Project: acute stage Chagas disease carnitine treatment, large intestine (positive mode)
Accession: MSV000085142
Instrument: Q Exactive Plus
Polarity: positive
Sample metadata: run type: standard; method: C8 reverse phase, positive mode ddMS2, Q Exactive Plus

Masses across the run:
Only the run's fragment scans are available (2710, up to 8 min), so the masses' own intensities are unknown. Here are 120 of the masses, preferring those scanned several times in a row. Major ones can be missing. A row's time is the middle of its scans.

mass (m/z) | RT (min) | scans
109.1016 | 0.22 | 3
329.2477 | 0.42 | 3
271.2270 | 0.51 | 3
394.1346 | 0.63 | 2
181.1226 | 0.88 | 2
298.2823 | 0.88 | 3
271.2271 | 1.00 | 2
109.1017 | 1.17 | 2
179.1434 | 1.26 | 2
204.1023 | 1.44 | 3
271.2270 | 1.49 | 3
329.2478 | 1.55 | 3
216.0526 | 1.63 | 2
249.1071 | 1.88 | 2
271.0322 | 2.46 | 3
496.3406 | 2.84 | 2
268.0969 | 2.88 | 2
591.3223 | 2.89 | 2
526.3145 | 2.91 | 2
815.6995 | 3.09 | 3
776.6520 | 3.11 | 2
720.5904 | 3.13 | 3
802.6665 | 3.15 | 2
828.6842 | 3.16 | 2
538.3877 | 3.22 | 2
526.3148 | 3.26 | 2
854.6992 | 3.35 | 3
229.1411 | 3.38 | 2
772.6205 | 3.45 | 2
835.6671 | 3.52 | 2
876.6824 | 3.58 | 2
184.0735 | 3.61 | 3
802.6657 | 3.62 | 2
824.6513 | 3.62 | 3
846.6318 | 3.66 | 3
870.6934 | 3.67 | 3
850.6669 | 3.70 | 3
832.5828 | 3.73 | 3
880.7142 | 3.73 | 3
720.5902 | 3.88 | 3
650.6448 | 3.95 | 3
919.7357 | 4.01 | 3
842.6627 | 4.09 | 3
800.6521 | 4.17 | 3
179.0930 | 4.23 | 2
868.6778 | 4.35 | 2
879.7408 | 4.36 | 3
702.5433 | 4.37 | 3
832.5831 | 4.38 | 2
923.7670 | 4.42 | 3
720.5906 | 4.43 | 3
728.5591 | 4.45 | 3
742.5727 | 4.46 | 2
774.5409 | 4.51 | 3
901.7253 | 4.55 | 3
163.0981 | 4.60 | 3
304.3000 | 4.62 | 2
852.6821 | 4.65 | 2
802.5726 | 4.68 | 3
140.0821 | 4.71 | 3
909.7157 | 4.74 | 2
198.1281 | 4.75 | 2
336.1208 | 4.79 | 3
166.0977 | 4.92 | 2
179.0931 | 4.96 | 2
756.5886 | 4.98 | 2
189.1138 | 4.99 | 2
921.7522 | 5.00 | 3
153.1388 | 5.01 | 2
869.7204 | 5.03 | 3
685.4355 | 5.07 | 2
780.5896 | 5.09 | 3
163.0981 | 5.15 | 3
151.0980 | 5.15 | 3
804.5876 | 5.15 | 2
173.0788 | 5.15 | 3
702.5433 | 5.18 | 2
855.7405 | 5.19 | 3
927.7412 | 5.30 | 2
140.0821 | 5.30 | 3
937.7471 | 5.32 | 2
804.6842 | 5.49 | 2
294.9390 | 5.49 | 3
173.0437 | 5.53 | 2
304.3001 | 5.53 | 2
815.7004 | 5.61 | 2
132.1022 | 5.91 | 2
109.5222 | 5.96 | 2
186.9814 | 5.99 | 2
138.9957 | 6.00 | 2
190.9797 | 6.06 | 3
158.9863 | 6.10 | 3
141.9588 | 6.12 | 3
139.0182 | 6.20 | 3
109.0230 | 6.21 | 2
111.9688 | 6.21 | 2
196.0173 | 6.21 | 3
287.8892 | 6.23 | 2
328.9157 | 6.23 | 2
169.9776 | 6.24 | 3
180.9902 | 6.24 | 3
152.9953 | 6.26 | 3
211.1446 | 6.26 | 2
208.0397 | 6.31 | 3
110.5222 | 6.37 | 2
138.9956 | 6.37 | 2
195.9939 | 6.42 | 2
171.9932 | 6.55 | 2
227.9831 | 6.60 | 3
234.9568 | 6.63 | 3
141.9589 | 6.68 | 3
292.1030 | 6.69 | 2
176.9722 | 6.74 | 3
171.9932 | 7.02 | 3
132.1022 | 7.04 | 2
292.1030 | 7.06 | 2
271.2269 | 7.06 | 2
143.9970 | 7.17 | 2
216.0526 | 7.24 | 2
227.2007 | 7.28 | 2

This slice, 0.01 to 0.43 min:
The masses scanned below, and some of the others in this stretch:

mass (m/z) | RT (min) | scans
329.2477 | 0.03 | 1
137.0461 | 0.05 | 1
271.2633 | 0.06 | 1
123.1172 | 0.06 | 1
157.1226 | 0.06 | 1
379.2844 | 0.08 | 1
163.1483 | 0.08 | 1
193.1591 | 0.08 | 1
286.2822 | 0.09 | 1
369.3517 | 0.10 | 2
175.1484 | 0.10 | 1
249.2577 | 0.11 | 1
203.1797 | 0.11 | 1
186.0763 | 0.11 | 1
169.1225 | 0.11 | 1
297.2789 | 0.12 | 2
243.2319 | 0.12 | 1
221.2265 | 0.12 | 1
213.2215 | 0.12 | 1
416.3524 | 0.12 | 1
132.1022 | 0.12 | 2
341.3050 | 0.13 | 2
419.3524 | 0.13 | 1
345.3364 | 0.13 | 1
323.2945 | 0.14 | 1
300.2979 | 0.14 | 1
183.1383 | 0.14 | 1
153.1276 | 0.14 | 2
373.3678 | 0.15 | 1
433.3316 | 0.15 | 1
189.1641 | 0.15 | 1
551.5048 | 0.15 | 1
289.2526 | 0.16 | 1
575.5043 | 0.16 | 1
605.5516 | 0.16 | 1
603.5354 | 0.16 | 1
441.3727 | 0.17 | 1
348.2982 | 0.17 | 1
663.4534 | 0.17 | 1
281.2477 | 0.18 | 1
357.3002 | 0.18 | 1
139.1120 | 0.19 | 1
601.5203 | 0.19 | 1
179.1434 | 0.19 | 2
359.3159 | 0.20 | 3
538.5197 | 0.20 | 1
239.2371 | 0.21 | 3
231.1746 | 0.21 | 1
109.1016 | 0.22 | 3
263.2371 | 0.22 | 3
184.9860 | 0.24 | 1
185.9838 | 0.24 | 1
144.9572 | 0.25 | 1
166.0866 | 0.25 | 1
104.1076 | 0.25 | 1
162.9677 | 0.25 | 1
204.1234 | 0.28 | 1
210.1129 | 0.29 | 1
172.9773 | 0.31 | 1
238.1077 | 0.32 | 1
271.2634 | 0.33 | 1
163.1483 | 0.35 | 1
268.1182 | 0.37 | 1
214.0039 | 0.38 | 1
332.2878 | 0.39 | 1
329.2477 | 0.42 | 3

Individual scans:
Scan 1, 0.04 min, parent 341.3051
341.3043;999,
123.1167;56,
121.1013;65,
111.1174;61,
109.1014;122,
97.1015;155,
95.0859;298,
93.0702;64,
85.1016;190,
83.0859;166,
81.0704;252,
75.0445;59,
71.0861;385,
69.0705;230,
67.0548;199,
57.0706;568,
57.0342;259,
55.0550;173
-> [M+H-H2O]+ of MG 18:0, C21H42O4. (p = 0.90).
Peak formulas, by exact mass: m/z 55.0550 C4H7+ | m/z 57.0342 C3H5O+ | m/z 57.0706 C4H9+ | m/z 67.0548 C5H7+ | m/z 69.0705 C5H9+ | m/z 71.0861 C5H11+ | m/z 75.0445 C3H7O2+ | m/z 81.0704 C6H9+ | m/z 83.0859 C6H11+ | m/z 85.1016 C6H13+ | m/z 93.0702 C7H9+ | m/z 95.0859 C7H11+ | m/z 97.1015 C7H13+ | m/z 109.1014 C8H13+ | m/z 111.1174 C8H15+ | m/z 121.1013 C9H13+ | m/z 123.1167 C9H15+ | m/z 341.3043 precursor

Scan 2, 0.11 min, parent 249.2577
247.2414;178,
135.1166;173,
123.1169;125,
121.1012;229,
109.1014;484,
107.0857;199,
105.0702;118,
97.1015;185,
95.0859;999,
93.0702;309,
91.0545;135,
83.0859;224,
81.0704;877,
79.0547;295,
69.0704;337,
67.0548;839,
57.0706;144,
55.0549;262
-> The ion is C18H33+. (p = 1.00).
Peak formulas, by exact mass: m/z 55.0549 C4H7+ | m/z 57.0706 C4H9+ | m/z 67.0548 C5H7+ | m/z 69.0704 C5H9+ | m/z 79.0547 C6H7+ | m/z 81.0704 C6H9+ | m/z 83.0859 C6H11+ | m/z 93.0702 C7H9+ | m/z 95.0859 C7H11+ | m/z 97.1015 C7H13+ | m/z 107.0857 C8H11+ | m/z 109.1014 C8H13+ | m/z 121.1012 C9H13+ | m/z 123.1169 C9H15+ | m/z 135.1166 C10H15+

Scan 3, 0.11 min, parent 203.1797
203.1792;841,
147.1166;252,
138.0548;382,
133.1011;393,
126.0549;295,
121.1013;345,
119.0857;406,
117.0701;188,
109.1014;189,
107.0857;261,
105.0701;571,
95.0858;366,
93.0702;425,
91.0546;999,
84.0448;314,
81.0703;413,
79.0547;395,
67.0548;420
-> The ion is C15H23+. (p = 1.00).
Peak formulas, by exact mass: m/z 67.0548 C5H7+ | m/z 79.0547 C6H7+ | m/z 81.0703 C6H9+ | m/z 91.0546 C7H7+ | m/z 93.0702 C7H9+ | m/z 95.0858 C7H11+ | m/z 105.0701 C8H9+ loss of C7H14 | m/z 107.0857 C8H11+ loss of C7H12 | m/z 109.1014 C8H13+ loss of C7H10 | m/z 117.0701 C9H9+ loss of C6H14 | m/z 119.0857 C9H11+ loss of C6H12 | m/z 121.1013 C9H13+ loss of C6H10 | m/z 133.1011 C10H13+ loss of C5H10 | m/z 147.1166 C11H15+ loss of C4H8 | m/z 203.1792 precursor

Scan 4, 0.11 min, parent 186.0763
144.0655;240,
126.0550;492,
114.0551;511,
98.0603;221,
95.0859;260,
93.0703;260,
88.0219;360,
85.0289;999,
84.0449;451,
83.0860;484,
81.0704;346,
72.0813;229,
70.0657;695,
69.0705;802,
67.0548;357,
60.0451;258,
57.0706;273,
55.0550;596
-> The ion is C8H12NO4+. (p = 0.98).
Peak formulas, by exact mass: m/z 55.0550 C4H7+ | m/z 57.0706 C4H9+ | m/z 60.0451 C2H6NO+ | m/z 67.0548 C5H7+ | m/z 69.0705 C5H9+ | m/z 70.0657 C4H8N+ | m/z 72.0813 C4H10N+ | m/z 81.0704 C6H9+ | m/z 83.0860 C6H11+ | m/z 84.0449 C4H6NO+ | m/z 85.0289 C4H5O2+ | m/z 93.0703 C7H9+ loss of CH3NO4 | m/z 95.0859 C7H11+ loss of CHNO4 | m/z 98.0603 C5H8NO+ loss of C3H4O3 | m/z 114.0551 C5H8NO2+ loss of C3H4O2 | m/z 126.0550 C6H8NO2+ loss of C2H4O2 | m/z 144.0655 C6H10NO3+ loss of C2H2O

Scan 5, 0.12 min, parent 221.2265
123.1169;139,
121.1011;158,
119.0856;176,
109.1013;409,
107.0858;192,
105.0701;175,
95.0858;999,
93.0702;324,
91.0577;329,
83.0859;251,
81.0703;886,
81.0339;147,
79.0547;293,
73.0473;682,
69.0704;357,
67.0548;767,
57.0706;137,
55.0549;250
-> The ion is C16H29+. (p = 1.00).
Peak formulas, by exact mass: m/z 55.0549 C4H7+ | m/z 57.0706 C4H9+ | m/z 67.0548 C5H7+ | m/z 69.0704 C5H9+ | m/z 79.0547 C6H7+ | m/z 81.0703 C6H9+ | m/z 83.0859 C6H11+ | m/z 93.0702 C7H9+ | m/z 95.0858 C7H11+ | m/z 107.0858 C8H11+ | m/z 109.1013 C8H13+ | m/z 121.1011 C9H13+ | m/z 123.1169 C9H15+ loss of C7H14

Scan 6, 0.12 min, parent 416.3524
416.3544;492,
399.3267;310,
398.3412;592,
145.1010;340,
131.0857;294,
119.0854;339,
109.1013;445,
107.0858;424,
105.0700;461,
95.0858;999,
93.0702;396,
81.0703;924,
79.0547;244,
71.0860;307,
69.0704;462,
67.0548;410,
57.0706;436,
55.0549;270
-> The ion is C27H46NO2+. (p = 1.00).
Peak formulas, by exact mass: m/z 55.0549 C4H7+ | m/z 57.0706 C4H9+ | m/z 67.0548 C5H7+ | m/z 69.0704 C5H9+ | m/z 71.0860 C5H11+ | m/z 79.0547 C6H7+ | m/z 81.0703 C6H9+ | m/z 93.0702 C7H9+ | m/z 95.0858 C7H11+ | m/z 105.0700 C8H9+ | m/z 107.0858 C8H11+ | m/z 109.1013 C8H13+ | m/z 119.0854 C9H11+ | m/z 131.0857 C10H11+ | m/z 145.1010 C11H13+ | m/z 399.3267 C27H43O2+ loss of NH3 | m/z 416.3544 precursor

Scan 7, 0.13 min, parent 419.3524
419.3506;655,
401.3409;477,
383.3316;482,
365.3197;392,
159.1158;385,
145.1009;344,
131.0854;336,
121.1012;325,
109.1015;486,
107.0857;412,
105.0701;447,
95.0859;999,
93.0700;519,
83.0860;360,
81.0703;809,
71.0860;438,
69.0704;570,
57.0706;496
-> Ion C27H47O3+, likely [M+H]+ of C27H46O3; structure open. (p = 0.96). Likely class: Steroids and steroid derivatives.
Chance of each structure for C27H46O3 [M+H]+: 7alpha,25-dihydroxycholesterol, CC(CCCC(C)(C)O)C1CCC2C3C(O)C=C4CC(O)CCC4(C)C3CCC12C, p=0.12 | cholestan-6-oxo-3,5-diol (LMST01010126), CC(C)CCCC(C)C1CCC2C3CC(=O)C4(O)CC(O)CCC4(C)C3CCC12C, p=0.11 | CC(C)CCCC(C)C1CCC2C3C=CC4(OO)CC(O)CCC4(C)C3CCC12C, p=0.05 | cholest-5-ene-3beta,7alpha,26-triol, CC(CO)CCCC(C)C1CCC2C3C(O)C=C4CC(O)CCC4(C)C3CCC12C, p=0.05 | CC(C)CCCC(C)C1CCC2C3C(O)C=C4CC(O)C(O)CC4(C)C3CCC12C, p=0.05 | none of these, p=0.62
Peak formulas, by exact mass: m/z 57.0706 C4H9+ | m/z 69.0704 C5H9+ | m/z 71.0860 C5H11+ | m/z 81.0703 C6H9+ | m/z 83.0860 C6H11+ | m/z 93.0700 C7H9+ | m/z 95.0859 C7H11+ | m/z 105.0701 C8H9+ | m/z 107.0857 C8H11+ | m/z 109.1015 C8H13+ | m/z 121.1012 C9H13+ | m/z 131.0854 C10H11+ | m/z 145.1009 C11H13+ | m/z 383.3316 C27H43O+ loss of 2 H2O | m/z 419.3506 precursor

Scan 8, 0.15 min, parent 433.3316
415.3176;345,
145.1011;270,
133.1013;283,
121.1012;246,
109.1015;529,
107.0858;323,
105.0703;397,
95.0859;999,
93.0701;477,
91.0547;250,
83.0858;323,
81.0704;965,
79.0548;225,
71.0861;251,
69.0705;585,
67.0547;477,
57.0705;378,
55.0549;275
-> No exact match. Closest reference: Methyl Deoxycholate, COC(=O)CCC(C)C1CCC2C3CCC4CC(O)CCC4(C)C3CC(O)C12C ([M+H]+ 407.3156), shifted by +26.0157 (+C2H2). (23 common, 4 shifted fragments) Ion C27H45O4+, neutral C27H44O4. The link is tentative.
Peak formulas, by exact mass: m/z 55.0549 C4H7+ | m/z 57.0705 C4H9+ | m/z 67.0547 C5H7+ | m/z 69.0705 C5H9+ | m/z 79.0548 C6H7+ | m/z 81.0704 C6H9+ | m/z 83.0858 C6H11+ | m/z 91.0547 C7H7+ | m/z 93.0701 C7H9+ | m/z 95.0859 C7H11+ | m/z 105.0703 C8H9+ | m/z 107.0858 C8H11+ | m/z 109.1015 C8H13+ | m/z 121.1012 C9H13+ | m/z 133.1013 C10H13+ | m/z 145.1011 C11H13+

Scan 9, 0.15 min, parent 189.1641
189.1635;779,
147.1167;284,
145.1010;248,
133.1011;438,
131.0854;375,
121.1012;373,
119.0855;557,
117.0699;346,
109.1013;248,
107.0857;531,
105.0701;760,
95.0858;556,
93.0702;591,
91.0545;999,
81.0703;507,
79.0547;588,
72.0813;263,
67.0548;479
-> The ion is best explained as C14H21+.
Peak formulas, by exact mass: m/z 67.0548 C5H7+ | m/z 79.0547 C6H7+ | m/z 81.0703 C6H9+ | m/z 91.0545 C7H7+ loss of C7H14 | m/z 93.0702 C7H9+ loss of C7H12 | m/z 95.0858 C7H11+ loss of C7H10 | m/z 105.0701 C8H9+ loss of C6H12 | m/z 107.0857 C8H11+ loss of C6H10 | m/z 109.1013 C8H13+ loss of C6H8 | m/z 117.0699 C9H9+ loss of C5H12 | m/z 119.0855 C9H11+ loss of C5H10 | m/z 121.1012 C9H13+ loss of C5H8 | m/z 131.0854 C10H11+ loss of C4H10 | m/z 133.1011 C10H13+ loss of C4H8 | m/z 145.1010 C11H13+ loss of C3H8 | m/z 147.1167 C11H15+ loss of C3H6 | m/z 189.1635 precursor

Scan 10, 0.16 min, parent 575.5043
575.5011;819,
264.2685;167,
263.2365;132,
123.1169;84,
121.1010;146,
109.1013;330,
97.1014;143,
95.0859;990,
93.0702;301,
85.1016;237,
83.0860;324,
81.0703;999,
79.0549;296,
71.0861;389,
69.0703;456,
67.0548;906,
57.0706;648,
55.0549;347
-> Formula only (level 4): ion C37H67O4+; adduct uncertain.
Peak formulas, by exact mass: m/z 55.0549 C4H7+ | m/z 57.0706 C4H9+ | m/z 67.0548 C5H7+ | m/z 69.0703 C5H9+ | m/z 71.0861 C5H11+ | m/z 79.0549 C6H7+ | m/z 81.0703 C6H9+ | m/z 83.0860 C6H11+ | m/z 85.1016 C6H13+ | m/z 93.0702 C7H9+ | m/z 95.0859 C7H11+ | m/z 97.1014 C7H13+ | m/z 109.1013 C8H13+ | m/z 121.1010 C9H13+ | m/z 123.1169 C9H15+ | m/z 263.2365 C18H31O+ | m/z 575.5011 precursor

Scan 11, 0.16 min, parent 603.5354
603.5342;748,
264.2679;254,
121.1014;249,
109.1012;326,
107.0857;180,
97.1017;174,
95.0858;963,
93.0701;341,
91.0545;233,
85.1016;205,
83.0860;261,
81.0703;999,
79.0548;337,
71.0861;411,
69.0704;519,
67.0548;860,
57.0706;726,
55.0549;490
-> Ion C39H71O4+, likely [M+H-H2O]+ of C39H72O5; structure open. (p = 0.92).
Peak formulas, by exact mass: m/z 55.0549 C4H7+ | m/z 57.0706 C4H9+ | m/z 67.0548 C5H7+ | m/z 69.0704 C5H9+ | m/z 71.0861 C5H11+ | m/z 79.0548 C6H7+ | m/z 81.0703 C6H9+ | m/z 83.0860 C6H11+ | m/z 85.1016 C6H13+ | m/z 91.0545 C7H7+ | m/z 93.0701 C7H9+ | m/z 95.0858 C7H11+ | m/z 97.1017 C7H13+ | m/z 107.0857 C8H11+ | m/z 109.1012 C8H13+ | m/z 121.1014 C9H13+ | m/z 603.5342 precursor

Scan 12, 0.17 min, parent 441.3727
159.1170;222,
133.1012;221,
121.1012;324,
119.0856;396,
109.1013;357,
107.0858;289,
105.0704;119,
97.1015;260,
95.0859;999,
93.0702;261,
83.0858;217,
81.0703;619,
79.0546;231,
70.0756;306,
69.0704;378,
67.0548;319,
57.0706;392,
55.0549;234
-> The ion is C30H49O2+. (p = 1.00). Likely class: Prenol lipids.
Peak formulas, by exact mass: m/z 55.0549 C4H7+ | m/z 57.0706 C4H9+ | m/z 67.0548 C5H7+ | m/z 69.0704 C5H9+ | m/z 79.0546 C6H7+ | m/z 81.0703 C6H9+ | m/z 83.0858 C6H11+ | m/z 93.0702 C7H9+ | m/z 95.0859 C7H11+ | m/z 97.1015 C7H13+ | m/z 105.0704 C8H9+ | m/z 107.0858 C8H11+ | m/z 109.1013 C8H13+ | m/z 119.0856 C9H11+ | m/z 121.1012 C9H13+ | m/z 133.1012 C10H13+ | m/z 159.1170 C12H15+

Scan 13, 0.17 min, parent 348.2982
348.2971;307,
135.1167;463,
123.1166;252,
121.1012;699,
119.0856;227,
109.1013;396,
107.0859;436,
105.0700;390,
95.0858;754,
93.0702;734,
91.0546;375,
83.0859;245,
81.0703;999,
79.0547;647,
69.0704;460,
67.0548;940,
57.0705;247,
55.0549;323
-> Tentatively the lipid FA 23:4 (C23H38O2, [M+H]+). What was isolated is the M+1 isotope of that ion. (p = 0.64)

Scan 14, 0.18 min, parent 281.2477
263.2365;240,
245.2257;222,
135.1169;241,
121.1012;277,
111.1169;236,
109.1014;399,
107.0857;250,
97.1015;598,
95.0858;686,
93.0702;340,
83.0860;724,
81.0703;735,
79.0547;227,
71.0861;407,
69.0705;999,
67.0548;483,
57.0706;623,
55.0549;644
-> The ion is C18H33O2+. (p = 1.00).
Peak formulas, by exact mass: m/z 55.0549 C4H7+ | m/z 57.0706 C4H9+ | m/z 67.0548 C5H7+ | m/z 69.0705 C5H9+ | m/z 71.0861 C5H11+ | m/z 79.0547 C6H7+ | m/z 81.0703 C6H9+ | m/z 83.0860 C6H11+ | m/z 93.0702 C7H9+ | m/z 95.0858 C7H11+ | m/z 97.1015 C7H13+ | m/z 107.0857 C8H11+ | m/z 109.1014 C8H13+ | m/z 111.1169 C8H15+ | m/z 121.1012 C9H13+ | m/z 135.1169 C10H15+ | m/z 263.2365 C18H31O+ loss of H2O

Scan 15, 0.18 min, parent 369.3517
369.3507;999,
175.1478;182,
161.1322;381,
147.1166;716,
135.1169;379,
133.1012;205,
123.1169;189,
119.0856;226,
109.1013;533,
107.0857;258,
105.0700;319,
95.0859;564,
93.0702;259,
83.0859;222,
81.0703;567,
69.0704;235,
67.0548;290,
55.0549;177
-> The ion is C27H45+. (p = 1.00).
Peak formulas, by exact mass: m/z 55.0549 C4H7+ | m/z 67.0548 C5H7+ | m/z 69.0704 C5H9+ | m/z 81.0703 C6H9+ | m/z 83.0859 C6H11+ | m/z 93.0702 C7H9+ | m/z 95.0859 C7H11+ | m/z 105.0700 C8H9+ | m/z 107.0857 C8H11+ | m/z 109.1013 C8H13+ | m/z 119.0856 C9H11+ | m/z 123.1169 C9H15+ | m/z 133.1012 C10H13+ | m/z 135.1169 C10H15+ | m/z 147.1166 C11H15+ | m/z 161.1322 C12H17+ | m/z 175.1478 C13H19+ | m/z 369.3507 precursor

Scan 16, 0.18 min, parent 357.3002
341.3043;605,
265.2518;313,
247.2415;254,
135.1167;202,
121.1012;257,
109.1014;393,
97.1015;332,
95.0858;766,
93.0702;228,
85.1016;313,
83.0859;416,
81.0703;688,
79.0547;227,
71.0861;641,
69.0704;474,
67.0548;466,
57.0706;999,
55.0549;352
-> [M+H]+ of MG 18:1, C21H40O4. (p = 0.95).
Peak formulas, by exact mass: m/z 55.0549 C4H7+ | m/z 57.0706 C4H9+ | m/z 67.0548 C5H7+ | m/z 69.0704 C5H9+ | m/z 71.0861 C5H11+ | m/z 79.0547 C6H7+ | m/z 81.0703 C6H9+ | m/z 83.0859 C6H11+ | m/z 85.1016 C6H13+ | m/z 93.0702 C7H9+ | m/z 95.0858 C7H11+ | m/z 97.1015 C7H13+ | m/z 109.1014 C8H13+ | m/z 121.1012 C9H13+ | m/z 135.1167 C10H15+

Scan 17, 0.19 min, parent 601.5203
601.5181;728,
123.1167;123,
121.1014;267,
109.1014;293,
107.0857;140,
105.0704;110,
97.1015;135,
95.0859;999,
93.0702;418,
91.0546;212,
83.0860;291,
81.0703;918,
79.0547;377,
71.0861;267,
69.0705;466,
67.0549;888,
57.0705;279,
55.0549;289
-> Ion C39H69O4+, likely [M+H-H2O]+ of C39H70O5; structure open. (p = 0.91). Likely class: Glycerolipids.
Peak formulas, by exact mass: m/z 55.0549 C4H7+ | m/z 57.0705 C4H9+ | m/z 67.0549 C5H7+ | m/z 69.0705 C5H9+ | m/z 71.0861 C5H11+ | m/z 79.0547 C6H7+ | m/z 81.0703 C6H9+ | m/z 83.0860 C6H11+ | m/z 91.0546 C7H7+ | m/z 93.0702 C7H9+ | m/z 95.0859 C7H11+ | m/z 97.1015 C7H13+ | m/z 105.0704 C8H9+ | m/z 107.0857 C8H11+ | m/z 109.1014 C8H13+ | m/z 121.1014 C9H13+ | m/z 123.1167 C9H15+ | m/z 601.5181 precursor

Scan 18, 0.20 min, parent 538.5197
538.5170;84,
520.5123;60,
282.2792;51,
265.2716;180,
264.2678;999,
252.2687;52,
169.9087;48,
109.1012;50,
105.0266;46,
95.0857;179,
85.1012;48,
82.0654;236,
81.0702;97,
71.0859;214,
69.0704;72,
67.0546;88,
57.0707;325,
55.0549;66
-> ceramide; Cer 18:1;O2/16:0; C34H67NO3; [M+H]+.
Peak formulas, by exact mass: m/z 55.0549 C4H7+ | m/z 57.0707 C4H9+ | m/z 67.0546 C5H7+ | m/z 69.0704 C5H9+ | m/z 71.0859 C5H11+ | m/z 81.0702 C6H9+ | m/z 82.0654 C5H8N+ | m/z 85.1012 C6H13+ | m/z 95.0857 C7H11+ | m/z 109.1012 C8H13+ | m/z 252.2687 C17H34N+ | m/z 282.2792 C18H36NO+ | m/z 538.5170 precursor

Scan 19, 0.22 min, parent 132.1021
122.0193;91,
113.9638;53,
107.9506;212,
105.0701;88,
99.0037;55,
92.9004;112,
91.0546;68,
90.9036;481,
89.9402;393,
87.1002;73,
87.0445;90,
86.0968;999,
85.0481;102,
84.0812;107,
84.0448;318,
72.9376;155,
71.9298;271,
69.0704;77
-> Ion C6H14NO2+, likely [M+H]+ of C6H13NO2; structure open. Some main peaks are unassigned, so the spectrum may be mixed.

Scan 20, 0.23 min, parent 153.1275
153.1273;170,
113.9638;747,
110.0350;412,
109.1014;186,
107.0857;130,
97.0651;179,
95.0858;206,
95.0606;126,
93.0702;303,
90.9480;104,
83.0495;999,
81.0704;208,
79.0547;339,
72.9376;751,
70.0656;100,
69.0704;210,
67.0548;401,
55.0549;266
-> Ion C10H17O+, likely [M+H]+ of C10H16O; structure open. (p = 0.84).
Chance of each structure for C10H16O [M+H]+: 2,4-Decadienal, CCCCCC=CC=CC=O, p=0.31 | dec-1-en-4-yn-3-ol, C=CC(O)C#CCCCCC, p=0.04 | none of these, p=0.65
Peak formulas, by exact mass: m/z 55.0549 C4H7+ loss of C6H10O | m/z 67.0548 C5H7+ loss of C5H10O | m/z 69.0704 C5H9+ loss of C5H8O | m/z 79.0547 C6H7+ loss of C4H10O | m/z 81.0704 C6H9+ loss of C4H8O | m/z 83.0495 C5H7O+ loss of C5H10 | m/z 93.0702 C7H9+ loss of C3H8O | m/z 95.0858 C7H11+ loss of C3H6O | m/z 97.0651 C6H9O+ loss of C4H8 | m/z 107.0857 C8H11+ loss of C2H6O | m/z 109.1014 C8H13+ loss of C2H4O | m/z 153.1273 precursor

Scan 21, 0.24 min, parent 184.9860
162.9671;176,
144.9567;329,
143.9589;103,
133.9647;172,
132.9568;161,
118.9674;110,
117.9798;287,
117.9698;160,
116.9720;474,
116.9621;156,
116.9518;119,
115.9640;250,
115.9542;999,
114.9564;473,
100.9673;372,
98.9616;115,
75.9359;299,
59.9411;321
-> Likely inorganic or metal-containing ion. (p = 0.80)

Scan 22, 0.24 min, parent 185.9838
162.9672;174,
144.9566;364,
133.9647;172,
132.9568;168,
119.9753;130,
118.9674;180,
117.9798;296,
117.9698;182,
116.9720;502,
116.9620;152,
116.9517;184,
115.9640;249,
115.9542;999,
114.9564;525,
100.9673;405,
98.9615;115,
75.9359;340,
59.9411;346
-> Likely inorganic or metal-containing ion. (p = 0.80)

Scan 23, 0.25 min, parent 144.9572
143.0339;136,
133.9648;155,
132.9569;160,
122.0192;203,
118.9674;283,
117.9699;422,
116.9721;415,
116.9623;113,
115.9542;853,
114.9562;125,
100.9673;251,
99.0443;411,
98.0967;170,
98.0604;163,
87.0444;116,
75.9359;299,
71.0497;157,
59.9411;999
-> Likely inorganic or metal-containing ion. (p = 0.80)

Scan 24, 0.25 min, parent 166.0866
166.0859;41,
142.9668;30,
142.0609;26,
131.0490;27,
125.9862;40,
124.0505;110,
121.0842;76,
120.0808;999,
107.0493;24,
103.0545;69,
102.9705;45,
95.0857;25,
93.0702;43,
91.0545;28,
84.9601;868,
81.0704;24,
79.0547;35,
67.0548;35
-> Tentatively Phenylalanine, NC(Cc1ccccc1)C(=O)O (C9H11NO2, [M+H]+). (p = 0.55).
Chance of each structure for C9H11NO2 [M+H]+: Phenylalanine, NC(Cc1ccccc1)C(=O)O, p=0.55 | none of these, p=0.45
Peak formulas, by exact mass: m/z 93.0702 C7H9+ loss of C2H3NO2 | m/z 103.0545 C8H7+ loss of CH5NO2 | m/z 120.0808 C8H10N+ loss of CH2O2 | m/z 166.0859 precursor

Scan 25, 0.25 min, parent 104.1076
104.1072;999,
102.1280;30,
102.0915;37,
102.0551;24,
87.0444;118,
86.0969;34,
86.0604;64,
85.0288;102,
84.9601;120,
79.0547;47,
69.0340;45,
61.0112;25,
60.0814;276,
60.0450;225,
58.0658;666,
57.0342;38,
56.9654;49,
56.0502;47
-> Best ion formula, uncertain: C5H14NO+. (p = 0.83).
Peak formulas, by exact mass: m/z 56.0502 C3H6N+ | m/z 57.0342 C3H5O+ | m/z 58.0658 C3H8N+ loss of C2H6O | m/z 60.0450 C2H6NO+ loss of C3H8 | m/z 60.0814 C3H10N+ loss of C2H4O | m/z 86.0969 C5H12N+ loss of H2O | m/z 104.1072 precursor

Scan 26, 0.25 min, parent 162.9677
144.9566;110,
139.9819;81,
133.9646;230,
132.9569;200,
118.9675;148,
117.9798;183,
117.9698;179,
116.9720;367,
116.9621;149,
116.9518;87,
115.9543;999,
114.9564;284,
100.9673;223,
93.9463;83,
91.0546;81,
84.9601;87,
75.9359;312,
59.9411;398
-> Likely inorganic or metal-containing ion. (p = 0.80)

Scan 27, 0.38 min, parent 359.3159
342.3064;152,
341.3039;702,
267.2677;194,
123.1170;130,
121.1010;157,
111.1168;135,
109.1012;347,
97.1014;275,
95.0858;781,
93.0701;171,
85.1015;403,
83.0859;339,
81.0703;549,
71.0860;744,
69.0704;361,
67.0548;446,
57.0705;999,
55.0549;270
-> Ion C21H43O4+, likely [M+H]+ of C21H42O4; structure open. (p = 0.97). Likely class: Glycerolipids.
Peak formulas, by exact mass: m/z 55.0549 C4H7+ | m/z 57.0705 C4H9+ | m/z 67.0548 C5H7+ | m/z 69.0704 C5H9+ | m/z 71.0860 C5H11+ | m/z 81.0703 C6H9+ | m/z 83.0859 C6H11+ | m/z 85.1015 C6H13+ | m/z 93.0701 C7H9+ | m/z 95.0858 C7H11+ | m/z 97.1014 C7H13+ | m/z 109.1012 C8H13+ | m/z 111.1168 C8H15+ | m/z 121.1010 C9H13+ | m/z 123.1170 C9H15+

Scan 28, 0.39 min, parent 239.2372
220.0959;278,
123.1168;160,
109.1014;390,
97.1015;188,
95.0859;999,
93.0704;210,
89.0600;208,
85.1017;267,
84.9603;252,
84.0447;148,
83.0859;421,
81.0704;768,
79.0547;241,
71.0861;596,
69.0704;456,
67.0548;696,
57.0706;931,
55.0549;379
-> The ion is C16H31O+. (p = 0.99).
Chance of each structure: hexadec-1-yn-3-ol, C#CC(O)CCCCCCCCCCCCC as [M+H]+, p=0.08 | Palmitic acid, CCCCCCCCCCCCCCCC(=O)O as [M+H-H2O]+, p=0.06 | none of these, p=0.86
Peak formulas, by exact mass: m/z 55.0549 C4H7+ | m/z 57.0706 C4H9+ | m/z 67.0548 C5H7+ | m/z 69.0704 C5H9+ | m/z 71.0861 C5H11+ | m/z 79.0547 C6H7+ | m/z 81.0704 C6H9+ | m/z 83.0859 C6H11+ | m/z 85.1017 C6H13+ | m/z 93.0704 C7H9+ | m/z 95.0859 C7H11+ | m/z 97.1015 C7H13+ | m/z 109.1014 C8H13+ | m/z 123.1168 C9H15+

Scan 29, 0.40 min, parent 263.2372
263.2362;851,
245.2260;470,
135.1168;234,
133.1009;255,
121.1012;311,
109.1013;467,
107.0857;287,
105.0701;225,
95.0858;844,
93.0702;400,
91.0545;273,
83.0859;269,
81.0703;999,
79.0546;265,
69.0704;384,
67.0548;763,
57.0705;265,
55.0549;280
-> The ion is C18H31O+. (p = 1.00).
Peak formulas, by exact mass: m/z 55.0549 C4H7+ | m/z 57.0705 C4H9+ | m/z 67.0548 C5H7+ | m/z 69.0704 C5H9+ | m/z 79.0546 C6H7+ | m/z 81.0703 C6H9+ | m/z 83.0859 C6H11+ | m/z 91.0545 C7H7+ | m/z 93.0702 C7H9+ | m/z 95.0858 C7H11+ | m/z 105.0701 C8H9+ | m/z 107.0857 C8H11+ | m/z 109.1013 C8H13+ | m/z 121.1012 C9H13+ | m/z 133.1009 C10H13+ | m/z 135.1168 C10H15+ | m/z 245.2260 C18H29+ loss of H2O | m/z 263.2362 precursor

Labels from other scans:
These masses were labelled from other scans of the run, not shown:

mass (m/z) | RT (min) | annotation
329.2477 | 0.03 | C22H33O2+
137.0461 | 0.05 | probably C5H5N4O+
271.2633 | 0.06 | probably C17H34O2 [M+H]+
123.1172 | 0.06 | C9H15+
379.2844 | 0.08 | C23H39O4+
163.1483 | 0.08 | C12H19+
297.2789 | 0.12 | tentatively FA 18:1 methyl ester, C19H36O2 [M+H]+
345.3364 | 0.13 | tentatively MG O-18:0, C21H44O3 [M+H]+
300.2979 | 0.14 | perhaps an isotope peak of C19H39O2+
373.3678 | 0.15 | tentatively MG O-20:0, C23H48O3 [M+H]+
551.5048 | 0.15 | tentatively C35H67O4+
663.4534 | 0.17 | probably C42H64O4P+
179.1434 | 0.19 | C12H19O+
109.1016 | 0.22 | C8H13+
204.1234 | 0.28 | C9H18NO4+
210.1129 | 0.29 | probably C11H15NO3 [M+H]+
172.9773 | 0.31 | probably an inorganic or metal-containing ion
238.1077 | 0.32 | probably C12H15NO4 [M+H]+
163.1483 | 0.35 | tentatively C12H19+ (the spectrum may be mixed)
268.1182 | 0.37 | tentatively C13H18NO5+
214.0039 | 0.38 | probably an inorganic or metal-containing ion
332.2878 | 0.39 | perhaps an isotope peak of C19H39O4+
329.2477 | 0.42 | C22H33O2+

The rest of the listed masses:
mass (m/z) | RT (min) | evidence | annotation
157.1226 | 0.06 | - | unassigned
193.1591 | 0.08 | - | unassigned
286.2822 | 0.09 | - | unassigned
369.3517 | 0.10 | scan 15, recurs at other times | C27H45+ (perhaps background, or a peak's tail)
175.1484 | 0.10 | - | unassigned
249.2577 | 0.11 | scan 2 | C18H33+
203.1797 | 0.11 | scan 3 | C15H23+
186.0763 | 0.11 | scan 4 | C8H12NO4+
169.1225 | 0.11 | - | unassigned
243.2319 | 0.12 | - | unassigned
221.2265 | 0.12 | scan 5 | C16H29+
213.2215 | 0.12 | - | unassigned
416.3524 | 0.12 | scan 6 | C27H46NO2+
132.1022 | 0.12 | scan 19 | probably C6H13NO2 [M+H]+ (the spectrum may be mixed)
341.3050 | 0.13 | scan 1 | MG 18:0, C21H42O4 [M+H-H2O]+
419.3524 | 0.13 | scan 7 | probably C27H46O3 [M+H]+
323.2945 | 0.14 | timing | probably [M+H-2H2O]+ of the molecule that gives 341.3050 (MG 18:0)
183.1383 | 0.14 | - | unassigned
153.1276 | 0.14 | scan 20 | probably C10H16O [M+H]+
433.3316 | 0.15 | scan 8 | probably C27H44O4 [M+H]+
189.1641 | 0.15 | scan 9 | C14H21+
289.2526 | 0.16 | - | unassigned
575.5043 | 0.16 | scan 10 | C37H67O4+
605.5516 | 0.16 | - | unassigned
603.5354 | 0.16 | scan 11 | probably C39H72O5 [M+H-H2O]+
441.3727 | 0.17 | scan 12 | C30H49O2+
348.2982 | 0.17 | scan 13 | perhaps an isotope peak of C23H39O2+
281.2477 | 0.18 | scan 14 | C18H33O2+
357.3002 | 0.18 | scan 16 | MG 18:1, C21H40O4 [M+H]+
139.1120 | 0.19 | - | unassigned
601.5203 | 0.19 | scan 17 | probably C39H70O5 [M+H-H2O]+
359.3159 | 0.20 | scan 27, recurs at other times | probably C21H42O4 [M+H]+ (perhaps background, or a peak's tail)
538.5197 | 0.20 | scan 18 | Cer 18:1;O2/16:0, C34H67NO3 [M+H]+
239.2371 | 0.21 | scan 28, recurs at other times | C16H31O+ (perhaps background, or a peak's tail)
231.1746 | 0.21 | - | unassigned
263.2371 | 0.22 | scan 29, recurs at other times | C18H31O+ (perhaps background, or a peak's tail)
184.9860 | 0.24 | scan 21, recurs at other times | probably an inorganic or metal-containing ion (perhaps background, or a peak's tail)
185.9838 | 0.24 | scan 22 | probably an inorganic or metal-containing ion
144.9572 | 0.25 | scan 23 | probably an inorganic or metal-containing ion
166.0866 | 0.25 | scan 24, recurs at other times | tentatively Phenylalanine, C9H11NO2 [M+H]+ (perhaps background, or a peak's tail)
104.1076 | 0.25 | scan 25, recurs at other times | tentatively C5H14NO+ (perhaps background, or a peak's tail)
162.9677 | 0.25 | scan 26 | probably an inorganic or metal-containing ion
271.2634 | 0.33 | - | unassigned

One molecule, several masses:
- At 0.13 min, 2 masses probably come from one molecule, MG 18:0 (C21H42O4): 341.3050 [M+H-H2O]+ and 323.2945 [M+H-2H2O]+.